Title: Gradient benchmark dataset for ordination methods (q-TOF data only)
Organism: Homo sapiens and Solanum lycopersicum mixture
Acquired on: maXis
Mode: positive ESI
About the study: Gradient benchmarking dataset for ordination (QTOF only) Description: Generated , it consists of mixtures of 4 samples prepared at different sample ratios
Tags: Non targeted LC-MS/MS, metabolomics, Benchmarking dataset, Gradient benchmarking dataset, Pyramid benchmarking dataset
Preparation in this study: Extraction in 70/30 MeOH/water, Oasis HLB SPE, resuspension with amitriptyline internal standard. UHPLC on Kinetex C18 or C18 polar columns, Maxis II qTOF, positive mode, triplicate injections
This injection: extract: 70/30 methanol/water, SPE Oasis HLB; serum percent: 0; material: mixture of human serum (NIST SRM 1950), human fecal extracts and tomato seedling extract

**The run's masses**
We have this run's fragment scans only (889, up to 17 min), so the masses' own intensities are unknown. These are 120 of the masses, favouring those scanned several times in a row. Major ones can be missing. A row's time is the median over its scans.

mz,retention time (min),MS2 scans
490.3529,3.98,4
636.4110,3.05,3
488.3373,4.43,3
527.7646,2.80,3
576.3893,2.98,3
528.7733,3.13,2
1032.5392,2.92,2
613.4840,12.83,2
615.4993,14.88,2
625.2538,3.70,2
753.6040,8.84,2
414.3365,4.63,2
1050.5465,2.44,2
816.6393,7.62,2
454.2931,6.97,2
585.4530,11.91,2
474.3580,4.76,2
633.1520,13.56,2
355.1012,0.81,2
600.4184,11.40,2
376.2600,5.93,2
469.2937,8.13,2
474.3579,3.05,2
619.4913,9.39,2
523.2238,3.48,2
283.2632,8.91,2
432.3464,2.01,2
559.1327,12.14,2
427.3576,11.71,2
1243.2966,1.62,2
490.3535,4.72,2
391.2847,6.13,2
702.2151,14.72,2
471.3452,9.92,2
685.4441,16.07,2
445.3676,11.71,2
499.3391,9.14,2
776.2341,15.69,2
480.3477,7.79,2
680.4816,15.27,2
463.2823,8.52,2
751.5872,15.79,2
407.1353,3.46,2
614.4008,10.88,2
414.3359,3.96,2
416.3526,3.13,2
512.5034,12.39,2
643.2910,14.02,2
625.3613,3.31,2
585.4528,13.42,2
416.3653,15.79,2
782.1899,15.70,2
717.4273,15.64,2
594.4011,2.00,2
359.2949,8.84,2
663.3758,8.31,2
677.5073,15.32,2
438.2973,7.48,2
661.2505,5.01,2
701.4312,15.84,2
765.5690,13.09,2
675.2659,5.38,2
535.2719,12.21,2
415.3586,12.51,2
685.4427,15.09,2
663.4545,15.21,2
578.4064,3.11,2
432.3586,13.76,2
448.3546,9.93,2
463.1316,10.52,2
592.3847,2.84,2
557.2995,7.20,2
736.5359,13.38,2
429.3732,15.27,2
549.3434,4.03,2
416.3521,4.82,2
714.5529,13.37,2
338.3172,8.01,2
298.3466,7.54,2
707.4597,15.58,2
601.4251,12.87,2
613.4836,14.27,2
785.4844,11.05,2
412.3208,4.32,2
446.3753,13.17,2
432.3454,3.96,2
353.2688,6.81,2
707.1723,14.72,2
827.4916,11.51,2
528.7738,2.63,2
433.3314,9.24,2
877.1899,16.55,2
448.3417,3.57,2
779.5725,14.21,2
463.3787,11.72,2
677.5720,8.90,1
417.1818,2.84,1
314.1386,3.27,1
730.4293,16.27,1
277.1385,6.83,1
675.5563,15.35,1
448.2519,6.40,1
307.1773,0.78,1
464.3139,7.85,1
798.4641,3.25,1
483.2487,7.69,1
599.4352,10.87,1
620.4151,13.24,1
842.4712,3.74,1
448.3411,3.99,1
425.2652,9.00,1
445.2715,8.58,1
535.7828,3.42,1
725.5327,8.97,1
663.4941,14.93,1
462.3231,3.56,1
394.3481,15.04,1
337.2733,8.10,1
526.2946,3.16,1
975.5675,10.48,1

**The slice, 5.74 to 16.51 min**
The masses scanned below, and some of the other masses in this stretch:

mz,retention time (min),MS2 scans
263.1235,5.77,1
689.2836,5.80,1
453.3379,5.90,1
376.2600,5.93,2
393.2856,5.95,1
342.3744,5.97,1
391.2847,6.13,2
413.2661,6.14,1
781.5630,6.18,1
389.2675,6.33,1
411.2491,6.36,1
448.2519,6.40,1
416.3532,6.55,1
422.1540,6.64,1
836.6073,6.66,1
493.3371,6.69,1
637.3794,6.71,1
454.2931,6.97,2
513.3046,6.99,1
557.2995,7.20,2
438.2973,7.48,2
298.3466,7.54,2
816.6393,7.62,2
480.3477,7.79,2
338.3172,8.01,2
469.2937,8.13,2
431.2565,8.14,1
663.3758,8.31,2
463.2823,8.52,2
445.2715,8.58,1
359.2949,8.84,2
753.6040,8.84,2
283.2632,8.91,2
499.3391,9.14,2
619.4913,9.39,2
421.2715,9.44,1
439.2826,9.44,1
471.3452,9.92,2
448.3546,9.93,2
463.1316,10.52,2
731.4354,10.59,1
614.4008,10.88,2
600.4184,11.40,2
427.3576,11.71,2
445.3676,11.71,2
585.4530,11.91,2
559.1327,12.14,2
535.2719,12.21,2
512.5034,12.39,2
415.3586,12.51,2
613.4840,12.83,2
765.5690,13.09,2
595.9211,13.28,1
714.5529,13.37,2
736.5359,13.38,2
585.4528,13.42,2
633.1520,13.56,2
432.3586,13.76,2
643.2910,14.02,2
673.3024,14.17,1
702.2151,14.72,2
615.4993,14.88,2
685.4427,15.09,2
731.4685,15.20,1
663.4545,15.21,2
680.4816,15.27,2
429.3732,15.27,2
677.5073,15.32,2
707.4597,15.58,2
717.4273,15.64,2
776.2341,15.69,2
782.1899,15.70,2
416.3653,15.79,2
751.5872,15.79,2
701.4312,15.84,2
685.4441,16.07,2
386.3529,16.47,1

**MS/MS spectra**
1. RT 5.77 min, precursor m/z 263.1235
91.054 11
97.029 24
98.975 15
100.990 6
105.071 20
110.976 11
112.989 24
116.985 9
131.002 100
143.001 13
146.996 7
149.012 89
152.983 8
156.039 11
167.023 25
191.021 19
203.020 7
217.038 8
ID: By mass alone: 97.029 C5H5O2+, 91.054 C7H7+. No formula scored well. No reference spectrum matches.

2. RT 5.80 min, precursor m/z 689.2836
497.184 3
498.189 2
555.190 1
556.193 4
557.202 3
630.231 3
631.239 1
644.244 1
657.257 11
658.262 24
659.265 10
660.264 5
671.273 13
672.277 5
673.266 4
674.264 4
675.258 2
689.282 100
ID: Mass differences fit CH4O to 657.257. Candidate ion formulas, none certain: C39H42N2NaO8+, score 0.45. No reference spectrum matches.

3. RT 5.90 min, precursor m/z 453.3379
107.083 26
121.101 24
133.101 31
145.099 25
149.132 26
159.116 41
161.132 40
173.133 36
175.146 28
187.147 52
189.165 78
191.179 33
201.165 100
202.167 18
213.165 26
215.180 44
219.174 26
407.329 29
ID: Ion formula C30H45O3+; adduct and structure open.

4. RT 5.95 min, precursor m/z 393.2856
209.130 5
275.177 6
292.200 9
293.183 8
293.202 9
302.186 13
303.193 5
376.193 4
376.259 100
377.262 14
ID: Tentatively CC(C)(C)C(=O)Nc1cc(NC(=O)C(C)(C)C)cc(NC(=O)C(C)(C)C)c1 or a related isomer (C21H33N3O3, [M+NH4]+). Confidence 0.52. Likely class: Benzene and substituted derivatives.
Assigned peaks: 376.259 = C21H34N3O3+ loss of NH3; 302.186 = C19H26O3+•; 292.200 = C16H26N3O2+ loss of C5H11NO
Chance of each structure for C21H33N3O3 [M+NH4]+: CC(C)(C)C(=O)Nc1cc(NC(=O)C(C)(C)C)cc(NC(=O)C(C)(C)C)c1 (0.38); N-[3,5-bis(2-methylbutanoylamino)phenyl]-2-methylbutanamide, CCC(C)C(=O)Nc1cc(NC(=O)C(C)CC)cc(NC(=O)C(C)CC)c1 (0.05); not listed (0.57)

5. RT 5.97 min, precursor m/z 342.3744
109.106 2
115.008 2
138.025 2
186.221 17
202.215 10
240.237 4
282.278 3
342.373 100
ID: Ion C22H48NO+, likely [M]+ of C22H48NO; structure open. A better scan would help confirm this. Confidence 0.87.
Assigned peaks: 342.373 = C22H48NO+ (precursor); 202.215 = C12H28NO+ loss of C10H20; 186.221 = C12H28N+ loss of C10H20O
Chance of each structure for C22H48NO [M]+: CCCCCCCCCC[N+](C)(C)CCCCCCCCCCO (in silico) (0.16); decyl-(2-hydroxydecyl)-dimethylazanium, CCCCCCCCCC[N+](C)(C)CC(O)CCCCCCCC (0.05); not listed (0.79)

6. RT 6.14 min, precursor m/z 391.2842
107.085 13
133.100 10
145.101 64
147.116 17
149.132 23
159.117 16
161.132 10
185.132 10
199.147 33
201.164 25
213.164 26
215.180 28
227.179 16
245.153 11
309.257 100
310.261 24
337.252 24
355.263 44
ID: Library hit: 12-Ketolithocholic acid; C24H38O4; [M+H]+; CC(CCC(=O)O)C1CCC2C3CCC4CC(O)CCC4(C)C3CC(=O)C12C. Belongs to Lipids and lipid-like molecules > Steroids and steroid derivatives.
Assigned peaks: 355.263 = C24H35O2+ loss of 2 H2O; 337.252 = C24H33O+ loss of 3 H2O; 309.257 = C23H33+; 245.153 = C16H21O2+ loss of C8H18O2; 227.179 = C17H23+ loss of C7H16O4; 215.180 = C16H23+ loss of C8H16O4; 213.164 = C16H21+ loss of C8H18O4; 201.164 = C15H21+ loss of C9H18O4; 199.147 = C15H19+ loss of C9H20O4; 185.132 = C14H17+; 161.132 = C12H17+; 159.117 = C12H15+; 149.132 = C11H17+; 147.116 = C11H15+; 145.101 = C11H13+; 133.100 = C10H13+; 107.085 = C8H11+

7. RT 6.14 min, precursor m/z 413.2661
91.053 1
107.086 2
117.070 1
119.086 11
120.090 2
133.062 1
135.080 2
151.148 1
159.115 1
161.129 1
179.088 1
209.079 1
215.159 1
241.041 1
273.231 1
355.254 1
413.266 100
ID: Elutes with scan 6, and together they fit one molecule, C24H38O4, as [M+H]+ there and [M+Na]+ here. Without that clue: Tentatively 7alpha-hydroxy-3-oxo-5beta-cholan-24-oate, CC(CCC(=O)O)C1CCC2C3C(O)CC4CC(=O)CCC4(C)C3CCC12C or a related isomer (C24H38O4, [M+Na]+). Confidence 0.53.
Assigned peaks: 413.266 = C24H38NaO4+ (precursor); 151.148 = C11H19+; 135.080 = C9H11O+; 133.062 = C7H10NaO+; 119.086 = C9H11+; 117.070 = C9H9+
Chance of each structure for C24H38O4 [M+Na]+: 7alpha-hydroxy-3-oxo-5beta-cholan-24-oate, CC(CCC(=O)O)C1CCC2C3C(O)CC4CC(=O)CCC4(C)C3CCC12C (0.25); CC(CCC(=O)O)C1CCC2C3CC(=O)C4CC(O)CCC4(C)C3CCC12C (0.17); Apocholic acid, CC(CCC(=O)O)C1CCC2=C3CCC4CC(O)CCC4(C)C3CC(O)C21C (0.13); 3beta-Hydroxy-11-oxo-5beta-cholan-24-oic Acid, CC(CCC(=O)O)C1CCC2C3CCC4CC(O)CCC4(C)C3C(=O)CC12C (0.07); not listed (0.38)

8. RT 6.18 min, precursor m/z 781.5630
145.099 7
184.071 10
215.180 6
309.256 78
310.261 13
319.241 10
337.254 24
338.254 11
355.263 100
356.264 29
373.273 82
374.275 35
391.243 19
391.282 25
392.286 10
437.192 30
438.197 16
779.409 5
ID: Appears at about the same time as scan 6, and together they fit one molecule, C24H38O4, as [M+H]+ there and [2M+H]+ here. So this ion is probably C48H77O8+.
Assigned peaks: 391.282 = C24H39O4+; 373.273 = C24H37O3+; 355.263 = C24H35O2+; 319.241 = C24H31+; 309.256 = C23H33+

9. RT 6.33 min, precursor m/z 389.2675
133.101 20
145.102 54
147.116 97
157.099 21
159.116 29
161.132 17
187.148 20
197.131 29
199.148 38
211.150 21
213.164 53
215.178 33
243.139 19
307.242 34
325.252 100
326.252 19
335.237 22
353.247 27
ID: Tentatively 3,12-Diketocholanic acid, CC(CCC(=O)O)C1CCC2C3CCC4CC(=O)CCC4(C)C3CC(=O)C12C or a related isomer (C24H36O4, [M+H]+). Confidence 0.52. Likely class: Steroids and steroid derivatives.
Assigned peaks: 353.247 = C24H33O2+ loss of 2 H2O; 335.237 = C24H31O+ loss of 3 H2O; 325.252 = C23H33O+ loss of CH2O2 + H2O; 307.242 = C23H31+; 215.178 = C16H23+ loss of C8H14O4; 213.164 = C16H21+ loss of C8H16O4; 199.148 = C15H19+ loss of C9H18O4; 197.131 = C15H17+ loss of C9H20O4; 187.148 = C14H19+; 161.132 = C12H17+; 159.116 = C12H15+; 147.116 = C11H15+; 133.101 = C10H13+
Chance of each structure for C24H36O4 [M+H]+: 3,12-Diketocholanic acid, CC(CCC(=O)O)C1CCC2C3CCC4CC(=O)CCC4(C)C3CC(=O)C12C (0.39); 7,12-Dioxo-5beta-cholan-24-oic acid, CC(CCC(=O)O)C1CCC2C3C(=O)CC4CCCCC4(C)C3CC(=O)C12C (0.03); not listed (0.58)

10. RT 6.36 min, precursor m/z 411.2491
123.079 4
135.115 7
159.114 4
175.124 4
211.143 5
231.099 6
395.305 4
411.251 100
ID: Appears at about the same time as scan 9, and together they fit one molecule, C24H36O4, as [M+H]+ there and [M+Na]+ here. So this ion is probably C24H36NaO4+.

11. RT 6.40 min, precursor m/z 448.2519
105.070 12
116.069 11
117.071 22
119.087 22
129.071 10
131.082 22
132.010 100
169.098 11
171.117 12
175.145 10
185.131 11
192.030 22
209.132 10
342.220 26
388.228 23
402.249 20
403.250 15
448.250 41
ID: Mass differences fit C2H4O2 to 388.228. No formula scored well. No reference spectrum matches.

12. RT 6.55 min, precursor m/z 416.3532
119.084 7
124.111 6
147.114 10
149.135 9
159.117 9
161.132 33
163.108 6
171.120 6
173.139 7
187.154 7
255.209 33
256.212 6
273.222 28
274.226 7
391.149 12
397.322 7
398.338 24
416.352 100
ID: [M+H]+ of C27H45NO2; best candidate, uncertain: Tomatidine, CC1CCC2(NC1)OC1CC3C4CCC5CC(O)CCC5(C)C4CCC3(C)C1C2C.

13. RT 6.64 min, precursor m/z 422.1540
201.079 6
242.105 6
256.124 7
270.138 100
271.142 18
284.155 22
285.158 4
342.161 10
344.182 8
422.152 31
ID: Tentatively CC(C)c1nc(N(C)S(C)(=O)=O)nc(-c2ccc(F)cc2)c1C=CC1OCCO1 or a related isomer (C20H24FN3O4S, [M+H]+). Confidence 0.52.
Assigned peaks: 422.152 = C20H25FN3O4S+ (precursor); 342.161 = C19H21FN3O2+ loss of CH4O2S; 284.155 = C17H19FN3+ loss of C3H6O4S; 256.124 = C15H15FN3+ loss of C5H10O4S

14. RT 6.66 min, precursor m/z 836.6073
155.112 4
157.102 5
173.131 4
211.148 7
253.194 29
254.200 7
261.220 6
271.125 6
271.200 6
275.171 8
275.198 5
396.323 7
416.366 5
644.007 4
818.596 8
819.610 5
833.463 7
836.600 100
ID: Mass differences fit H2O to 818.596. By mass alone: 173.131 C13H17+. No formula scored well. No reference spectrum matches.

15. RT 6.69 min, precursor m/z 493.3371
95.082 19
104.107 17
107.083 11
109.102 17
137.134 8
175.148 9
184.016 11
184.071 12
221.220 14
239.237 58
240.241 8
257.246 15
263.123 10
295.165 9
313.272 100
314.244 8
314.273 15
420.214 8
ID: Tentatively the lipid MGMG 16:0 (C25H48O9, [M+H]+). Confidence 0.56.
Assigned peaks: 313.272 = C19H37O3+ loss of C6H12O6; 257.246 = C16H33O2+; 239.237 = C16H31O+; 175.148 = C13H19+; 109.102 = C8H13+

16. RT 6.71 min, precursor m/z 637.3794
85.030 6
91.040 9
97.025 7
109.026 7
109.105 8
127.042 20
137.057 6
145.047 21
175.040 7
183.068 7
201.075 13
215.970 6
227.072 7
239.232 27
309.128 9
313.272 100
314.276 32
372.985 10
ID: Ion formula C31H57O13+; adduct and structure open. A better scan would help confirm this. Confidence 0.91.
Assigned peaks: 313.272 = C19H37O3+; 309.128 = C23H17O+; 201.075 = C9H13O5+

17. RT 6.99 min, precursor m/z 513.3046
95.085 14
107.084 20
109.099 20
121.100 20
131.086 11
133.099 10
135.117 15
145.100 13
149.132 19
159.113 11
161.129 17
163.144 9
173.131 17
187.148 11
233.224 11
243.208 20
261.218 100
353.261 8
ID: By mass alone: 173.131 C13H17+, 149.132 C11H17+, 145.100 C11H13+, 131.086 C10H11+, 121.100 C9H13+, 95.085 C7H11+. No formula scored well. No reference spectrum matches.

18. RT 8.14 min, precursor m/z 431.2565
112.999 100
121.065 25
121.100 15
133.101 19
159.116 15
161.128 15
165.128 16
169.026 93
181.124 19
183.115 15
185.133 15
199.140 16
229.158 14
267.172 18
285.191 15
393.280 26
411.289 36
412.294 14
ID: Ion formula C22H40O6P+; adduct and structure open. Another ion of the same compound would help confirm this. Confidence 0.91.
Assigned peaks: 267.172 = C12H28O4P+ loss of C10H12O2; 229.158 = C16H21O+; 169.026 = C4H10O5P+; 165.128 = C11H17O+; 159.116 = C12H15+; 133.101 = C10H13+; 121.100 = C9H13+; 121.065 = C8H9O+; 112.999 = CH6O4P+

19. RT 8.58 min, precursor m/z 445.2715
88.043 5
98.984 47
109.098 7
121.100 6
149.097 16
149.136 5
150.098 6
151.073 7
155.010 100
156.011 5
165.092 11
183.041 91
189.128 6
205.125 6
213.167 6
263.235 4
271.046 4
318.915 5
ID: Ion formula C23H42O6P+; adduct and structure open. Another ion of the same compound would help confirm this. Confidence 0.94.
Assigned peaks: 263.235 = C18H31O+ loss of C5H11O5P; 189.128 = C13H17O+; 183.041 = C5H12O5P+; 155.010 = C3H8O5P+; 121.100 = C9H13+; 98.984 = H4O4P+

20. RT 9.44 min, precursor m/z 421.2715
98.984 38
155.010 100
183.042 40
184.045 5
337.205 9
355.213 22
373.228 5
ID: Ion formula C21H42O6P+; adduct and structure open. Another ion of the same compound would help confirm this. Confidence 0.98.
Assigned peaks: 183.042 = C5H12O5P+; 155.010 = C3H8O5P+; 98.984 = H4O4P+

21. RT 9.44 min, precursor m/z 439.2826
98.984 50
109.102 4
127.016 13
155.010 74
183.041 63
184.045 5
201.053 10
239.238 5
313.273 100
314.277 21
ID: Tentatively CCCCCCCCCCCCCCCC(=O)OCC(O)COP(=O)(O)OCC or a related isomer (C21H43O7P, [M+H]+). Confidence 0.53. Likely class: Glycerophospholipids.
Assigned peaks: 313.273 = C19H37O3+ loss of C2H7O4P; 183.041 = C5H12O5P+; 155.010 = C3H8O5P+; 109.102 = C8H13+; 98.984 = H4O4P+
Chance of each structure for C21H43O7P [M+H]+: CCCCCCCCCCCCCCCC(=O)OCC(O)COP(=O)(O)OCC (0.39); CCCCCCCCCCCCCCCC(=O)OCC(O)COP(=O)(OC)OC (0.07); not listed (0.54)

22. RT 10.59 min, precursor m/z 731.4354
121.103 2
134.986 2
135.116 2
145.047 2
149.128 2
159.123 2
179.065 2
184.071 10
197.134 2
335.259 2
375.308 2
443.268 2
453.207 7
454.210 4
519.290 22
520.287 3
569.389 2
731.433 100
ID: By mass alone: 159.123 C6H15N4O+, 149.128 C6H17N2O2+, 135.116 C10H15+. No formula scored well. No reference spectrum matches.

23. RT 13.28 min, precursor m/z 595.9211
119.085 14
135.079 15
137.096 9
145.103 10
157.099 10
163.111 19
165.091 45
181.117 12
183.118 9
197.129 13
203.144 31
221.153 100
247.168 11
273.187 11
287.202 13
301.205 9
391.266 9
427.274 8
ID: By mass alone: 165.091 C10H13O2+, 137.096 C9H13O+, 119.085 C9H11+. No formula scored well. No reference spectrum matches.

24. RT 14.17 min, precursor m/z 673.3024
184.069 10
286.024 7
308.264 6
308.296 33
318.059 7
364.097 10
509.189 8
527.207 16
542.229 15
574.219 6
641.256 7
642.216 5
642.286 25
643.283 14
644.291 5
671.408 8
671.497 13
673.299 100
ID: Ion formula C38H42N4NaO6+; adduct and structure open. Another ion of the same compound would help confirm this.

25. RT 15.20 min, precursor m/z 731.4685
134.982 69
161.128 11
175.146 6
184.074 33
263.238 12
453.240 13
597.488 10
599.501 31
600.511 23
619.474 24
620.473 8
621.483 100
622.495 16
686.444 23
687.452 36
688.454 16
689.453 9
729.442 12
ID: Mass differences fit CH3NO to 686.444. By mass alone: 161.128 C7H17N2O2+. No formula scored well. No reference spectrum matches.

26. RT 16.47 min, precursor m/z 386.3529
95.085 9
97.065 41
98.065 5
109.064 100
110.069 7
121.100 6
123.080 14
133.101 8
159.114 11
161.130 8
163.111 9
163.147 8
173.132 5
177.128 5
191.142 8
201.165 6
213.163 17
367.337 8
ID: By mass alone: 173.132 C13H17+, 163.147 C12H19+, 163.111 C11H15O+, 133.101 C10H13+, 123.080 C8H11O+, 97.065 C6H9O+, 95.085 C7H11+. No formula scored well. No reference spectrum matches.

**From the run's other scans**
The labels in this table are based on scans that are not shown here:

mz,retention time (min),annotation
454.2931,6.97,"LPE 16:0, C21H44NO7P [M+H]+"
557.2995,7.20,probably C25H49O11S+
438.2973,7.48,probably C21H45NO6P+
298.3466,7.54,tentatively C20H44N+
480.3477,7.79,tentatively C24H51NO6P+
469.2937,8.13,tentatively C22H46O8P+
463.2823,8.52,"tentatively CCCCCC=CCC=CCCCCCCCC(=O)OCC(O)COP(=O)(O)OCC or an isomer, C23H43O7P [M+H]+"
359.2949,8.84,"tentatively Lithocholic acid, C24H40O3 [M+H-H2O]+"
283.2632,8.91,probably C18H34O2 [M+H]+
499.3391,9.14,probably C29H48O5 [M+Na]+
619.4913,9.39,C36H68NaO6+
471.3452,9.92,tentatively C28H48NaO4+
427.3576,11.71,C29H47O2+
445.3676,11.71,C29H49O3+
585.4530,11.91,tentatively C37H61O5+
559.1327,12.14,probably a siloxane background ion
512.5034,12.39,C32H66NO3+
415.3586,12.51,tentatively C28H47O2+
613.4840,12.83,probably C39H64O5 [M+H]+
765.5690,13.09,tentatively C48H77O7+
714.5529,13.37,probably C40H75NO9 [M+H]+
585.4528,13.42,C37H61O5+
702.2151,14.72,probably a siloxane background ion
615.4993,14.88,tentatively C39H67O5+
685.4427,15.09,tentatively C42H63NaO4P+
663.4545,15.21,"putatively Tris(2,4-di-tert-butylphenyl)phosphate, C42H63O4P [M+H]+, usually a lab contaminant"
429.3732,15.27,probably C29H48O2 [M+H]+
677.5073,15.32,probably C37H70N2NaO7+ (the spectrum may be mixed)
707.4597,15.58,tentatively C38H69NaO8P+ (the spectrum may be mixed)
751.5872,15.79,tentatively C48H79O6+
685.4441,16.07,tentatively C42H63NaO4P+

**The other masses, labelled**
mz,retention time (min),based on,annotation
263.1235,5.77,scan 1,unlabelled
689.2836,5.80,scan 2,unlabelled
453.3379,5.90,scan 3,probably C30H45O3+
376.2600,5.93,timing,"probably [M+H]+ of the molecule that gives 393.2856 (C21H33N3O3), usually a lab contaminant"
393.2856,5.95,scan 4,"tentatively CC(C)(C)C(=O)Nc1cc(NC(=O)C(C)(C)C)cc(NC(=O)C(C)(C)C)c1 or an isomer, C21H33N3O3 [M+NH4]+, usually a lab contaminant"
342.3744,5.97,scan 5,probably C22H48NO [M]+
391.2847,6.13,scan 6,"putatively 12-Ketolithocholic acid, C24H38O4 [M+H]+"
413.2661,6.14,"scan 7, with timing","tentatively 7alpha-hydroxy-3-oxo-5beta-cholan-24-oate or an isomer, C24H38O4 [M+Na]+, though it may just be [M+Na]+ of the molecule that gives 391.2847 (putatively 12-Ketolithocholic acid)"
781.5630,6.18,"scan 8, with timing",probably [2M+H]+ of the molecule that gives 391.2847 (putatively 12-Ketolithocholic acid)
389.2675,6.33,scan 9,"tentatively 3,12-Diketocholanic acid or an isomer, C24H36O4 [M+H]+"
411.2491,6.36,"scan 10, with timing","probably [M+Na]+ of the molecule that gives 389.2675 (tentatively 3,12-Diketocholanic acid or an isomer)"
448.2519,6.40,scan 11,unlabelled
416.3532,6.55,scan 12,"tentatively Tomatidine, C27H45NO2 [M+H]+"
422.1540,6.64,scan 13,"tentatively CC(C)c1nc(N(C)S(C)(=O)=O)nc(-c2ccc(F)cc2)c1C=CC1OCCO1 or an isomer, C20H24FN3O4S [M+H]+"
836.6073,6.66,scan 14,unlabelled
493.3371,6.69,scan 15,"tentatively MGMG 16:0, C25H48O9 [M+H]+"
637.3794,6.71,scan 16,probably C31H57O13+
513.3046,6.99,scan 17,unlabelled
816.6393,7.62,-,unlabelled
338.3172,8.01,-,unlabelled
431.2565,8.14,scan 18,probably C22H40O6P+
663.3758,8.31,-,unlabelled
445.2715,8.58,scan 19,probably C23H42O6P+
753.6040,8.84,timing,probably [2M+H]+ of the molecule that gives 359.2949 (tentatively Lithocholic acid)
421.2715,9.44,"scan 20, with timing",probably [M+H-H2O]+ of the molecule that gives 439.2826 (tentatively CCCCCCCCCCCCCCCC(=O)OCC(O)COP(=O)(O)OCC or an isomer)
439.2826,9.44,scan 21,"tentatively CCCCCCCCCCCCCCCC(=O)OCC(O)COP(=O)(O)OCC or an isomer, C21H43O7P [M+H]+"
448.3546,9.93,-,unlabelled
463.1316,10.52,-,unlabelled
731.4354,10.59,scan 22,unlabelled
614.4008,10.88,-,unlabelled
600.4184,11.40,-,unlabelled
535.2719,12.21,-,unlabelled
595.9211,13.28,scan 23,unlabelled
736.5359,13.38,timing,probably [M+Na]+ of the molecule that gives 714.5529 (C40H75NO9)
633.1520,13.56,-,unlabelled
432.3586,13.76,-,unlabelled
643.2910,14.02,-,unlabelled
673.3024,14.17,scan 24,probably C38H42N4NaO6+
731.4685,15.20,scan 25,unlabelled
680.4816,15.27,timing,"probably [M+NH4]+ of the molecule that gives 663.4545 (putatively Tris(2,4-di-tert-butylphenyl)phosphate), usually a lab contaminant"
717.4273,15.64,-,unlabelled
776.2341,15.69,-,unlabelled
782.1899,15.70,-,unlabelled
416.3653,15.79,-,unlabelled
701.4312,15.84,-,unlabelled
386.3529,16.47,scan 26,unlabelled

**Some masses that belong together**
- At 5.95 min, 2 masses probably come from one molecule, tentatively CC(C)(C)C(=O)Nc1cc(NC(=O)C(C)(C)C)cc(NC(=O)C(C)(C)C)c1 or an isomer (C21H33N3O3), usually a lab contaminant: 393.2856 [M+NH4]+ and 376.2600 [M+H]+.
- At 6.13 min, 2 masses probably come from one molecule, putatively 12-Ketolithocholic acid (C24H38O4): 391.2847 [M+H]+ and 781.5630 [2M+H]+.
- At 6.33 min, 2 masses probably come from one molecule, tentatively 3,12-Diketocholanic acid or an isomer (C24H36O4): 389.2675 [M+H]+ and 411.2491 [M+Na]+.
- At 8.84 min, 2 masses probably come from one molecule, tentatively Lithocholic acid (C24H40O3): 359.2949 [M+H-H2O]+ and 753.6040 [2M+H]+.
- At 9.44 min, 2 masses probably come from one molecule, tentatively CCCCCCCCCCCCCCCC(=O)OCC(O)COP(=O)(O)OCC or an isomer (C21H43O7P): 439.2826 [M+H]+ and 421.2715 [M+H-H2O]+.
- At 13.37 min, 2 masses probably come from one molecule, C40H75NO9: 714.5529 [M+H]+ and 736.5359 [M+Na]+.
- At 15.21 min, 2 masses probably come from one molecule, putatively Tris(2,4-di-tert-butylphenyl)phosphate (C42H63O4P), usually a lab contaminant: 663.4545 [M+H]+ and 680.4816 [M+NH4]+.